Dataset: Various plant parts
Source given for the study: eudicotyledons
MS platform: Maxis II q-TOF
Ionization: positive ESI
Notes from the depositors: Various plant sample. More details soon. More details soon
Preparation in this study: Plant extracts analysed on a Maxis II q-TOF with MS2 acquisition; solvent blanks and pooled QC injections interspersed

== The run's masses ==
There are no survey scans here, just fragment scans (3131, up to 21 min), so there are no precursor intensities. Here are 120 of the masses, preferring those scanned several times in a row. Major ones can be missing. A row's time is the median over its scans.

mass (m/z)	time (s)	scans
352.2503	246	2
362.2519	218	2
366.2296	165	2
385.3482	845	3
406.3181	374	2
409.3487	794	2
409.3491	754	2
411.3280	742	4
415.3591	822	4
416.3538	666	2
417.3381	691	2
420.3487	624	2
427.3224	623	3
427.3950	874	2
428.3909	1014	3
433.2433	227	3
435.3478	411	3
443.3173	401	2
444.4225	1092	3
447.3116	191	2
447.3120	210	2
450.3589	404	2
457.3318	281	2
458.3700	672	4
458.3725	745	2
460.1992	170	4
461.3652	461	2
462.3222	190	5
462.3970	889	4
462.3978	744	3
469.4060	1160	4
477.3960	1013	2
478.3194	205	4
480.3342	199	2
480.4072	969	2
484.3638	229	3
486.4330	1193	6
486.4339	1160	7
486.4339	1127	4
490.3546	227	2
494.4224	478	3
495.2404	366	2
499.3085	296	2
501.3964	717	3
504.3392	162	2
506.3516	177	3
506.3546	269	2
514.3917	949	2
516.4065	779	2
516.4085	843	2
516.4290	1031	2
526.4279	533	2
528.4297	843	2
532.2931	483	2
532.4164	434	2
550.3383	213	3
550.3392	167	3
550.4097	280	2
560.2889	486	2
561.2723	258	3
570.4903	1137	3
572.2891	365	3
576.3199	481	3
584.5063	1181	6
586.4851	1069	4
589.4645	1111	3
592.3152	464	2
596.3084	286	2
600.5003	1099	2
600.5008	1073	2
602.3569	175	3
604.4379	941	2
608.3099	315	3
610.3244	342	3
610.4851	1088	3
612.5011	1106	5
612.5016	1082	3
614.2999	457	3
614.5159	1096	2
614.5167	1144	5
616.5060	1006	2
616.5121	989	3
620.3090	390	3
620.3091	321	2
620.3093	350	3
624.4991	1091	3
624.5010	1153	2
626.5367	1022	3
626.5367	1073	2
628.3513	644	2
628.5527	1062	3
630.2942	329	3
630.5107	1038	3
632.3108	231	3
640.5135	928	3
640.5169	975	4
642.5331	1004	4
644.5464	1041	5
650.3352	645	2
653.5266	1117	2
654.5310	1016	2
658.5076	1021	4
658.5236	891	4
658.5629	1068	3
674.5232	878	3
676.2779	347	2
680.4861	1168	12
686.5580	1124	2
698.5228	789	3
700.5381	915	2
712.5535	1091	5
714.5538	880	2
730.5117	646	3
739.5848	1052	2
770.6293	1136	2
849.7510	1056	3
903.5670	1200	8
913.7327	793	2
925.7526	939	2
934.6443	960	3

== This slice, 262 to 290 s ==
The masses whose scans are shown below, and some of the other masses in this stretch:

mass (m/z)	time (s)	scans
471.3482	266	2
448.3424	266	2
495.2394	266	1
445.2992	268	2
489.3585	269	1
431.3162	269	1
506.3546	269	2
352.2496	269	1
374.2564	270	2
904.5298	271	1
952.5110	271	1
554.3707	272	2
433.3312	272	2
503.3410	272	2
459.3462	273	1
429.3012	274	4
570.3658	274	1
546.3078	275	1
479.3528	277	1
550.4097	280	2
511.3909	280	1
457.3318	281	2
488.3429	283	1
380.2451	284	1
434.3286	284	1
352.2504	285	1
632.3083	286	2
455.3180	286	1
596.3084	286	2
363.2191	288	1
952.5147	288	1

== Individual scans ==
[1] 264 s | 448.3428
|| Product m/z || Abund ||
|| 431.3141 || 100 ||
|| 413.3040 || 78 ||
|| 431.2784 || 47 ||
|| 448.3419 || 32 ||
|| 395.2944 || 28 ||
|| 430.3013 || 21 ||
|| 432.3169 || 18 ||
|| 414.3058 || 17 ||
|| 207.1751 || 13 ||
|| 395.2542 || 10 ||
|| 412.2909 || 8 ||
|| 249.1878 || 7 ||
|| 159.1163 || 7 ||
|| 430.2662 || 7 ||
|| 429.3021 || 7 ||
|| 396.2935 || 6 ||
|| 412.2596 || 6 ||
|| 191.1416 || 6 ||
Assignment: Neutral losses: NH3 to 431.3141, H2O + NH3 to 413.3040. Low-mass fragments fit 159.1163 C12H15+. Formula: undetermined. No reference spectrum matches.

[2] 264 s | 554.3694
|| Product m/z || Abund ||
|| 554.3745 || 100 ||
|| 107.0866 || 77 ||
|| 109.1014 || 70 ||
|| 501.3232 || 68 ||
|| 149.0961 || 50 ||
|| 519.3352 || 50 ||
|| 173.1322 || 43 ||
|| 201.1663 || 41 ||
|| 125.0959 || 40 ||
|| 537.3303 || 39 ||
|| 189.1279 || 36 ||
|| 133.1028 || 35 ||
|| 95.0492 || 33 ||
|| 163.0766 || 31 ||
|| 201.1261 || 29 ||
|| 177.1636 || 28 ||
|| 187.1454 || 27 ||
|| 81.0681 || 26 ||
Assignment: Low-mass fragments fit 173.1322 C13H17+, 109.1014 C8H13+. Formula: undetermined. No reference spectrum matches.

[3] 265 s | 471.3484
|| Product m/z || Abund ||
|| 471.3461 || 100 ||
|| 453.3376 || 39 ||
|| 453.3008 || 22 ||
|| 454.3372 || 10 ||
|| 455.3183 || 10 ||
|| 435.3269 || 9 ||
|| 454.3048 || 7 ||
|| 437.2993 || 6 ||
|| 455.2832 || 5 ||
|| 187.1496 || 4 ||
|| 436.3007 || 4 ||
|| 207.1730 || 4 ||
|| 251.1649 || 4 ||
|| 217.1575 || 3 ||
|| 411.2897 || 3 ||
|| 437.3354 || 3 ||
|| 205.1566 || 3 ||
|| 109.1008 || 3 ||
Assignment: The ion is C30H47O4+.
Peak formulas, by exact mass: 109.1008 C8H13+; 217.1575 C15H21O+; 251.1649 C15H23O3+; 411.2897 C27H39O3+ loss of C3H8O; 435.3269 C30H43O2+ loss of 2 H2O; 453.3376 C30H45O3+ loss of H2O; 455.3183 C29H43O4+ loss of CH4; 471.3461 precursor

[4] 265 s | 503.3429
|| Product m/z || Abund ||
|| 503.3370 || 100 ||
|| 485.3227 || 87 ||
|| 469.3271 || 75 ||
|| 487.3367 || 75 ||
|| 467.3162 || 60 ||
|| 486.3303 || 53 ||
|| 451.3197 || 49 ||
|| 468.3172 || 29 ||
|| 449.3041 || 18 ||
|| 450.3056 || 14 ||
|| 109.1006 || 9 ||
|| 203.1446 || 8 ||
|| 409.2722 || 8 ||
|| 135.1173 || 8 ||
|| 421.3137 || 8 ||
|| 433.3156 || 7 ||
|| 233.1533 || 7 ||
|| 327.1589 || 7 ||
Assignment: Low-mass fragments fit 109.1006 C8H13+. Formula: undetermined. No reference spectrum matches.

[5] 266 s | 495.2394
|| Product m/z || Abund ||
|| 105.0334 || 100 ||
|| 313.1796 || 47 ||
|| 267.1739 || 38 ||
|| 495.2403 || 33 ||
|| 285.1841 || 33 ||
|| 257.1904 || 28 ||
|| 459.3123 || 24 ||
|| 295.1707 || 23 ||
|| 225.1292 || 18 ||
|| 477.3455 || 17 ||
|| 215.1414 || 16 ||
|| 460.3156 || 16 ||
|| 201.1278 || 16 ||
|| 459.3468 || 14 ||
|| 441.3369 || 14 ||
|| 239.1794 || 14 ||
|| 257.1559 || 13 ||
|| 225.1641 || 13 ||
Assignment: The ion is C29H35O7+.
Peak formulas, by exact mass: 105.0334 C7H5O+; 201.1278 C14H17O+; 225.1641 C17H21+; 239.1794 C18H23+; 257.1904 C18H25O+; 267.1739 C19H23O+; 285.1841 C19H25O2+; 295.1707 C20H23O2+; 313.1796 C20H25O3+; 495.2403 precursor

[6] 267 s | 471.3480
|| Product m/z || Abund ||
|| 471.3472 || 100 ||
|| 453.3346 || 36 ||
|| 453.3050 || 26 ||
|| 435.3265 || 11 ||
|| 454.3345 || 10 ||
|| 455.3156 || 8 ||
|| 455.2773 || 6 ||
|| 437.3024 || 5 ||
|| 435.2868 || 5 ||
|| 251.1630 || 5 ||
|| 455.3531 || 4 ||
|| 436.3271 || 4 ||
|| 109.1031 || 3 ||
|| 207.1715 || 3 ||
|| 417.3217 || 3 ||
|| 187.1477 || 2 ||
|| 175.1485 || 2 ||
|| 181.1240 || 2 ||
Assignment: The ion is C30H47O4+.
Peak formulas, by exact mass: 187.1477 C14H19+; 251.1630 C15H23O3+; 435.3265 C30H43O2+ loss of 2 H2O; 437.3024 C29H41O3+; 453.3346 C30H45O3+ loss of H2O; 455.3156 C29H43O4+ loss of CH4; 471.3472 precursor

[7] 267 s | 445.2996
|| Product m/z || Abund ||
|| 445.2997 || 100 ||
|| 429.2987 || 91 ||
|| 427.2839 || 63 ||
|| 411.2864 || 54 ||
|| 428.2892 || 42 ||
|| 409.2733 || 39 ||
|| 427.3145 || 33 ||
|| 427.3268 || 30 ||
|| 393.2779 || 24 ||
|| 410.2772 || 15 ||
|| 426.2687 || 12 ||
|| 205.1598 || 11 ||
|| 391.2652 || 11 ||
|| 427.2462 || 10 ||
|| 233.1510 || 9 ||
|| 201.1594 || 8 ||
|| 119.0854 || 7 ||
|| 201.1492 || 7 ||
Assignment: Neutral losses: 3 H2O to 391.2652. Low-mass fragments fit 119.0854 C9H11+. Formula: undetermined. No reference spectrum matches.

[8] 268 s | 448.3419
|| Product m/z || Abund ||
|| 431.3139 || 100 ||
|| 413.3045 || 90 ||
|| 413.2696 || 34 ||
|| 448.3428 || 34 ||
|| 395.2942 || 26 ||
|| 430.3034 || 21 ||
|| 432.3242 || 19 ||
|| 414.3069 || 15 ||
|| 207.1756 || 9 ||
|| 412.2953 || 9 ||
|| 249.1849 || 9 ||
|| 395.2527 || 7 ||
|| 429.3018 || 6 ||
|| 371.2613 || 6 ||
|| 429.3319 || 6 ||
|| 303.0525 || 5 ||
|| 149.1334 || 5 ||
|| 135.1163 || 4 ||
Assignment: Ion C27H46NO4+, likely [M+NH4]+ of C27H42O4; structure open.
Peak formulas, by exact mass: 207.1756 C14H23O+; 249.1849 C16H25O2+; 395.2942 C27H39O2+ loss of 2 H2O + NH3; 413.3045 C27H41O3+ loss of H2O + NH3; 431.3139 C27H43O4+ loss of NH3; 432.3242 C27H44O4+•; 448.3428 precursor

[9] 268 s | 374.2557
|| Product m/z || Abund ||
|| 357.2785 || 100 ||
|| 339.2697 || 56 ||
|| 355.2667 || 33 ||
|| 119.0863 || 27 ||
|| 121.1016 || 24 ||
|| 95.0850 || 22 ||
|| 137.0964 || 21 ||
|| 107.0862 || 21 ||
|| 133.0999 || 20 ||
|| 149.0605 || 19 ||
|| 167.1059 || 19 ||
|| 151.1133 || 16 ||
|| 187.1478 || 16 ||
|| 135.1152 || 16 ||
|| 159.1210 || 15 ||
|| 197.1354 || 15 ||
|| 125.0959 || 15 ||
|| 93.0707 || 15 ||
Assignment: Low-mass fragments fit 137.0964 C9H13O+, 119.0863 C9H11+, 107.0862 C8H11+, 95.0850 C7H11+, 93.0707 C7H9+. Formula: undetermined. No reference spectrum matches.

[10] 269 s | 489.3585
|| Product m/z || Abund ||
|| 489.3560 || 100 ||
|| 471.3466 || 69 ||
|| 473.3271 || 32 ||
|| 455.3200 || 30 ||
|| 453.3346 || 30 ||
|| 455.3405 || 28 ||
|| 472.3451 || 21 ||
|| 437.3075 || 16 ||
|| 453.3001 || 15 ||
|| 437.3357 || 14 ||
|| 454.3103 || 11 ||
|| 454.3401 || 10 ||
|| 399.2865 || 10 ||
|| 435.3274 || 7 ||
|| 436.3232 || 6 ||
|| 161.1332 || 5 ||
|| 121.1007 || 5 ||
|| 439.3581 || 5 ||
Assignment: The ion is C30H49O5+. Another ion of the same compound would help confirm this.
Peak formulas, by exact mass: 435.3274 C30H43O2+ loss of 3 H2O; 437.3075 C29H41O3+; 453.3346 C30H45O3+ loss of 2 H2O; 471.3466 C30H47O4+ loss of H2O; 473.3271 C29H45O5+ loss of CH4; 489.3560 precursor

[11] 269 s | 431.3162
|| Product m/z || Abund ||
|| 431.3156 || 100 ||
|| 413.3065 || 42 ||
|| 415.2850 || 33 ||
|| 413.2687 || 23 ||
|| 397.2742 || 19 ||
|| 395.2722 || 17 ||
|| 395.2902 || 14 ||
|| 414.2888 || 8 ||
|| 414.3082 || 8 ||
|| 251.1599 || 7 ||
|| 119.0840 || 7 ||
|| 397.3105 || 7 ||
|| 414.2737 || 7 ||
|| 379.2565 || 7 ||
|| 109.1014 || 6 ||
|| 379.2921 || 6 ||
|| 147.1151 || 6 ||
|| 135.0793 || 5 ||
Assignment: Tentative composition C27H43O4+.

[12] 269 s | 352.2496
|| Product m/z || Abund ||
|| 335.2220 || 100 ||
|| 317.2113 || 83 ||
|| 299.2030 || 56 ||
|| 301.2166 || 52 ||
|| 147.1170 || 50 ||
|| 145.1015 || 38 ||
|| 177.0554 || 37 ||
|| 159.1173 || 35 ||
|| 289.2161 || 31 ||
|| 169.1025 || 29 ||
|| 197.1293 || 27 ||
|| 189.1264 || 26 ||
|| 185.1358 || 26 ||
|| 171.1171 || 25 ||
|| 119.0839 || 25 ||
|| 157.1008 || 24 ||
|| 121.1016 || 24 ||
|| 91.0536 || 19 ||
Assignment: The ion is C20H34NO4+.
Peak formulas, by exact mass: 91.0536 C7H7+; 145.1015 C11H13+; 147.1170 C11H15+; 157.1008 C12H13+; 159.1173 C12H15+; 171.1171 C13H15+; 177.0554 C10H9O3+; 189.1264 C13H17O+; 289.2161 C19H29O2+ loss of CH5NO2; 317.2113 C20H29O3+ loss of H2O + NH3; 335.2220 C20H31O4+ loss of NH3

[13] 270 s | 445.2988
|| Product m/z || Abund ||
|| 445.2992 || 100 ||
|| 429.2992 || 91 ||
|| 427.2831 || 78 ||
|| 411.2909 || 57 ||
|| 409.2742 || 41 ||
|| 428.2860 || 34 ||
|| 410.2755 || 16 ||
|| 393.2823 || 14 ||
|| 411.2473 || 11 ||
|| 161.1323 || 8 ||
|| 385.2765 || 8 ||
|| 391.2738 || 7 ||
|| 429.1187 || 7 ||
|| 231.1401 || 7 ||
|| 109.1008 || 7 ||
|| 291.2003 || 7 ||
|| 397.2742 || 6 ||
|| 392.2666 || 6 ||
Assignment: Neutral losses: 2 H2O to 409.2742. Low-mass fragments fit 109.1008 C8H13+. Formula: undetermined. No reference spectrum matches.

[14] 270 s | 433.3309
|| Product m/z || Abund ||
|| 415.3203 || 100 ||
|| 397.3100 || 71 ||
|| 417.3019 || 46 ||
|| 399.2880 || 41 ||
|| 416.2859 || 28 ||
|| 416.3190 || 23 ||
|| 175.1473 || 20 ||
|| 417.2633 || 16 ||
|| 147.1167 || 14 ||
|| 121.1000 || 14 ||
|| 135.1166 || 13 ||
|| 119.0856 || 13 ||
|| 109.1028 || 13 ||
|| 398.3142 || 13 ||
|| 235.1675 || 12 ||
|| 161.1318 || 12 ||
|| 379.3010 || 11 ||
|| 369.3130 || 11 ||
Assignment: Tentative composition C27H45O4+. Another ion of the same compound would help confirm this.
Peak formulas, by exact mass: 119.0856 C9H11+; 147.1167 C11H15+; 369.3130 C26H41O+ loss of CH2O2 + H2O; 379.3010 C27H39O+ loss of 3 H2O; 397.3100 C27H41O2+ loss of 2 H2O; 399.2880 C26H39O3+; 415.3203 C27H43O3+ loss of H2O; 417.3019 C26H41O4+ loss of CH4

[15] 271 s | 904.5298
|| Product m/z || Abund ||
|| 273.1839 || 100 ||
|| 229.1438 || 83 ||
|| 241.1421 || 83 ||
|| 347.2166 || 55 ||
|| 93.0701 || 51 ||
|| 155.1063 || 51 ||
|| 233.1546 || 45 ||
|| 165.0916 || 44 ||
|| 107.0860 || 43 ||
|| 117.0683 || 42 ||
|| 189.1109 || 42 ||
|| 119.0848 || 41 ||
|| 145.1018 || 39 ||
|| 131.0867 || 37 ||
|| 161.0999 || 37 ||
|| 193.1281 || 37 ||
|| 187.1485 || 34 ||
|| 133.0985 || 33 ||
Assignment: Low-mass fragments fit 145.1018 C11H13+, 119.0848 C9H11+, 107.0860 C8H11+, 93.0701 C7H9+. Formula: undetermined. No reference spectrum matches.

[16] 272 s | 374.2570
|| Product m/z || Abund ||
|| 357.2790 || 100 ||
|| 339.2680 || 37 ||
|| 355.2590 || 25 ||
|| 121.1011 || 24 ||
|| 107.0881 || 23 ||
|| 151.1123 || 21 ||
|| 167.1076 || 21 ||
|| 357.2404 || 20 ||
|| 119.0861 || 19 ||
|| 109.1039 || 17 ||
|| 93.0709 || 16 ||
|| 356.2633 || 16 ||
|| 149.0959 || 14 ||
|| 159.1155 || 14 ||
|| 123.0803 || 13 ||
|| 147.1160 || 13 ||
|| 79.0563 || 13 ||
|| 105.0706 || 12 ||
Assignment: Low-mass fragments fit 167.1076 C10H15O2+, 151.1123 C10H15O+, 147.1160 C11H15+, 119.0861 C9H11+, 105.0706 C8H9+. Formula: undetermined. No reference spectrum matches.

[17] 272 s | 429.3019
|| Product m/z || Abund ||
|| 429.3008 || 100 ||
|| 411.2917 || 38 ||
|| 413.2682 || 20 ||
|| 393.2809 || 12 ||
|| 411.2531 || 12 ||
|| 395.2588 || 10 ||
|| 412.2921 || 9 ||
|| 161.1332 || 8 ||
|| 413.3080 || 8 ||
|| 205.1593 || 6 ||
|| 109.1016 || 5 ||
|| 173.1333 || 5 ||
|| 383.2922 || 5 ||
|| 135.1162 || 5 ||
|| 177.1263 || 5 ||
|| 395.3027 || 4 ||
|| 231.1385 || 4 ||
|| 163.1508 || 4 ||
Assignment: The ion is C27H41O4+.
Peak formulas, by exact mass: 109.1016 C8H13+; 173.1333 C13H17+; 177.1263 C12H17O+; 205.1593 C14H21O+; 231.1385 C15H19O2+; 383.2922 C26H39O2+ loss of CH2O2; 393.2809 C27H37O2+ loss of 2 H2O; 395.2588 C26H35O3+; 411.2917 C27H39O3+ loss of H2O; 413.2682 C26H37O4+ loss of CH4; 429.3008 precursor

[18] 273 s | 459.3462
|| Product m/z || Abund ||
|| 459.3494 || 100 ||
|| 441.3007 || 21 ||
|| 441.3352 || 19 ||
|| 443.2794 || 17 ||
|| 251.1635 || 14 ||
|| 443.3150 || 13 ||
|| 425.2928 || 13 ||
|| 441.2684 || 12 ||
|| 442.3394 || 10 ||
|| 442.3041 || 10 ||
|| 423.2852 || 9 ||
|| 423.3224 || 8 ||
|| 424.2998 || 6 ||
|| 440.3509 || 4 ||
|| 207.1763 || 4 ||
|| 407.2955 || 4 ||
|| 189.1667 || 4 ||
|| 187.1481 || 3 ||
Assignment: Tentative composition C29H47O4+. A better scan would help confirm this.

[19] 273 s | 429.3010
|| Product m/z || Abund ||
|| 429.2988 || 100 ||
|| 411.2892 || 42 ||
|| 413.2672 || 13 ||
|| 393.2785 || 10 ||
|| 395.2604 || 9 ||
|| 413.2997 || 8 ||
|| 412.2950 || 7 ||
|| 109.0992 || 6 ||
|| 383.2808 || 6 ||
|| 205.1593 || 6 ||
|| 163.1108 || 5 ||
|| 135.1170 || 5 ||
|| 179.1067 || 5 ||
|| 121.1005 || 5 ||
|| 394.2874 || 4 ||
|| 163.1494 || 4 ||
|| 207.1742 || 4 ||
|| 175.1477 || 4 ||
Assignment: The ion is C27H41O4+.
Peak formulas, by exact mass: 163.1108 C11H15O+; 179.1067 C11H15O2+; 205.1593 C14H21O+; 207.1742 C14H23O+; 393.2785 C27H37O2+ loss of 2 H2O; 394.2874 C27H38O2+•; 395.2604 C26H35O3+; 411.2892 C27H39O3+ loss of H2O; 413.2672 C26H37O4+ loss of CH4; 429.2988 precursor

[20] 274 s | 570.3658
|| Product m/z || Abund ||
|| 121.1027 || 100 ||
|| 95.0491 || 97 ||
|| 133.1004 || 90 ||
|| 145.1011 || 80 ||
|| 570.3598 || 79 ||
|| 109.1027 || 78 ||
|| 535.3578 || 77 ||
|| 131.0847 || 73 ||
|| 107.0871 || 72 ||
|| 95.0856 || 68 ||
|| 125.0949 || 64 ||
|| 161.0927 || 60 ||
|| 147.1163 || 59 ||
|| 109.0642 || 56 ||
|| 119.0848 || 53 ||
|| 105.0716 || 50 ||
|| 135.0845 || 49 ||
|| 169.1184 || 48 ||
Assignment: Tentative composition C30H52NO9+.

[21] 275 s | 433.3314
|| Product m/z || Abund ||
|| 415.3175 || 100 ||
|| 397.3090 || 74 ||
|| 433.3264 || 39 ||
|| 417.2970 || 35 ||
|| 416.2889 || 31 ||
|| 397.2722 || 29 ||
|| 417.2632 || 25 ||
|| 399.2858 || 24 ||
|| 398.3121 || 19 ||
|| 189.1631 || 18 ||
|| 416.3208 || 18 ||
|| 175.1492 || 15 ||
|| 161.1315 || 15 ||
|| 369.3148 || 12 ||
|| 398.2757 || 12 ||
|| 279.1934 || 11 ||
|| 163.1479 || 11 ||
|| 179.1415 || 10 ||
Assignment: Tentative composition C27H45O4+. This spectrum alone may not be enough to confirm it.

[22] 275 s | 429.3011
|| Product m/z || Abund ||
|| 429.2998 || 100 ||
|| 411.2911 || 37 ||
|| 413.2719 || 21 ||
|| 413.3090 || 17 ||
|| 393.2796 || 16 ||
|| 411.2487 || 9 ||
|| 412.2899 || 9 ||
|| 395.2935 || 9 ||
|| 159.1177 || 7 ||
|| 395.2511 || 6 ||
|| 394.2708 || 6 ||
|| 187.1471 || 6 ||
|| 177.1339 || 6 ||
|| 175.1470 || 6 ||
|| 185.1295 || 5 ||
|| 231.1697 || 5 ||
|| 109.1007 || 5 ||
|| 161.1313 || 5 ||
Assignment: Tentative composition C27H41O4+.

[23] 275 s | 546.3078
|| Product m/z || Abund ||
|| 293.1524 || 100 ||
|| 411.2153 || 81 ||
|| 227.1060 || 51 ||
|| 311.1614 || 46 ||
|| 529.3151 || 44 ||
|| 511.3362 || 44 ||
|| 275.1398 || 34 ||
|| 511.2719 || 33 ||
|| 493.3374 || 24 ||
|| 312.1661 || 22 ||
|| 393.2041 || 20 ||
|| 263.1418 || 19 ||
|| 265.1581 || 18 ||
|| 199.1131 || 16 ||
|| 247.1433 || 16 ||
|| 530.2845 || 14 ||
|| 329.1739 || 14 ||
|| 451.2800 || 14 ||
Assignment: Tentative composition C30H44NO8+.
Peak formulas, by exact mass: 227.1060 C15H15O2+; 263.1418 C19H19O+; 265.1581 C19H21O+; 293.1524 C20H21O2+; 329.1739 C20H25O4+; 411.2153 C25H31O5+; 511.2719 C30H39O7+ loss of H2O + NH3; 530.2845 C30H42O8+•

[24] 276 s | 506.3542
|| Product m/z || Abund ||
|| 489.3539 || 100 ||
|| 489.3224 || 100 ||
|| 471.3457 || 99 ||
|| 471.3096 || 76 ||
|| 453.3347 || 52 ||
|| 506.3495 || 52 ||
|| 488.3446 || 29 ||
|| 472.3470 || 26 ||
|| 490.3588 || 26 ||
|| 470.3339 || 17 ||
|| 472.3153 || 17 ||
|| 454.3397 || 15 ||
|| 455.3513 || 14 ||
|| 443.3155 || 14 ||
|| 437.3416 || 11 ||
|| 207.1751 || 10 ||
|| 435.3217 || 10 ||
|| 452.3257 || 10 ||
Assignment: Formula: undetermined. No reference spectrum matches.

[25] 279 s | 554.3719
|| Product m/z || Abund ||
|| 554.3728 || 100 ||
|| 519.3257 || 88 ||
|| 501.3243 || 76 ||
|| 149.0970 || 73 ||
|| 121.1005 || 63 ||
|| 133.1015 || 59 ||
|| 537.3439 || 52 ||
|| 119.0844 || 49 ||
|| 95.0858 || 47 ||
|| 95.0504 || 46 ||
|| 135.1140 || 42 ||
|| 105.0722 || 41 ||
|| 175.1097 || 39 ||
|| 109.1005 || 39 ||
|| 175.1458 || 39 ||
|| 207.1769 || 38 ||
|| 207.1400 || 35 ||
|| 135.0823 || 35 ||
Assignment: Neutral losses: NH3 to 537.3439. Low-mass fragments fit 149.0970 C10H13O+, 109.1005 C8H13+, 95.0858 C7H11+. Formula: undetermined. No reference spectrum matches.

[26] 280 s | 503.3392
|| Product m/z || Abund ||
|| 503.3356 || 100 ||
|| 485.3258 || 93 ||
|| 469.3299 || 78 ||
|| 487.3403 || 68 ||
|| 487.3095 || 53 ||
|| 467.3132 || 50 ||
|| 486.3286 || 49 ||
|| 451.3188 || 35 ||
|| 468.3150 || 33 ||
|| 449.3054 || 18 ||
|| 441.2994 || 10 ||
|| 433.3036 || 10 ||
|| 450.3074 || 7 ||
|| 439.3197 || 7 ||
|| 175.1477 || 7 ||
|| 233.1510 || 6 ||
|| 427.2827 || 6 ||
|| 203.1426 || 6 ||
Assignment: Tentative composition C30H47O6+.

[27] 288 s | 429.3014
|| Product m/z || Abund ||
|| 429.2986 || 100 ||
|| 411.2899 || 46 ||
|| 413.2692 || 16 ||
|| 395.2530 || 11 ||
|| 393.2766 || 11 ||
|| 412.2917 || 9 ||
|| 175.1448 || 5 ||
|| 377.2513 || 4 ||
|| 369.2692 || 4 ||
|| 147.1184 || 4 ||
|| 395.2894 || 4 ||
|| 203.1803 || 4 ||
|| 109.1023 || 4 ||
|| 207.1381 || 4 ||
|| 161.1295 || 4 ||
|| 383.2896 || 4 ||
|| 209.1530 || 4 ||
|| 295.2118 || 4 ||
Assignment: The ion is C27H41O4+.
Peak formulas, by exact mass: 207.1381 C13H19O2+; 209.1530 C13H21O2+; 393.2766 C27H37O2+ loss of 2 H2O; 411.2899 C27H39O3+ loss of H2O; 413.2692 C26H37O4+ loss of CH4; 429.2986 precursor

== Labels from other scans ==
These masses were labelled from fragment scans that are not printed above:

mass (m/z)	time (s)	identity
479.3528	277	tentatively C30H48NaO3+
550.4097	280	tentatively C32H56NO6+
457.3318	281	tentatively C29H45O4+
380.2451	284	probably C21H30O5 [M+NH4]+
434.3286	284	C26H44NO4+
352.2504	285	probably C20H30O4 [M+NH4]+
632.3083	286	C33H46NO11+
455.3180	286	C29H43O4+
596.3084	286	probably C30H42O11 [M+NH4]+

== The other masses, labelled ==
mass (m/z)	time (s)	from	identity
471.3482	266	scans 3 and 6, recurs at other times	C30H47O4+ (perhaps background, or a peak's tail)
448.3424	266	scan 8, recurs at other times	probably C27H42O4 [M+NH4]+ (perhaps background, or a peak's tail)
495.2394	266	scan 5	C29H35O7+
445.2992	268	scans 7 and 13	unlabelled
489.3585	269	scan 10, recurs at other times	probably C30H49O5+ (perhaps background, or a peak's tail)
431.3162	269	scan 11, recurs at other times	tentatively C27H43O4+ (perhaps background, or a peak's tail)
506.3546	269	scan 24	unlabelled
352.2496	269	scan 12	C20H34NO4+
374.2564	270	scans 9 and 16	unlabelled
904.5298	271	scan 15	unlabelled
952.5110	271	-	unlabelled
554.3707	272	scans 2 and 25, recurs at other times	unlabelled (perhaps background, or a peak's tail)
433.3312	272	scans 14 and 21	tentatively C27H45O4+
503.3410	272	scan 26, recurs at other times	tentatively C30H47O6+ (perhaps background, or a peak's tail)
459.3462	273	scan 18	tentatively C29H47O4+
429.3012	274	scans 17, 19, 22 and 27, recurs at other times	C27H41O4+ (perhaps background, or a peak's tail)
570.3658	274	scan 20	tentatively C30H52NO9+
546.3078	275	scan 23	tentatively C30H44NO8+
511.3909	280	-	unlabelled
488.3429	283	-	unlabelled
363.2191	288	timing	probably [M+H]+ of the molecule that gives 380.2451 (C21H30O5)
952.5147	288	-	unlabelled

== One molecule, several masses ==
- At 284 s, 2 masses probably come from one molecule, C21H30O5: 380.2451 [M+NH4]+ and 363.2191 [M+H]+.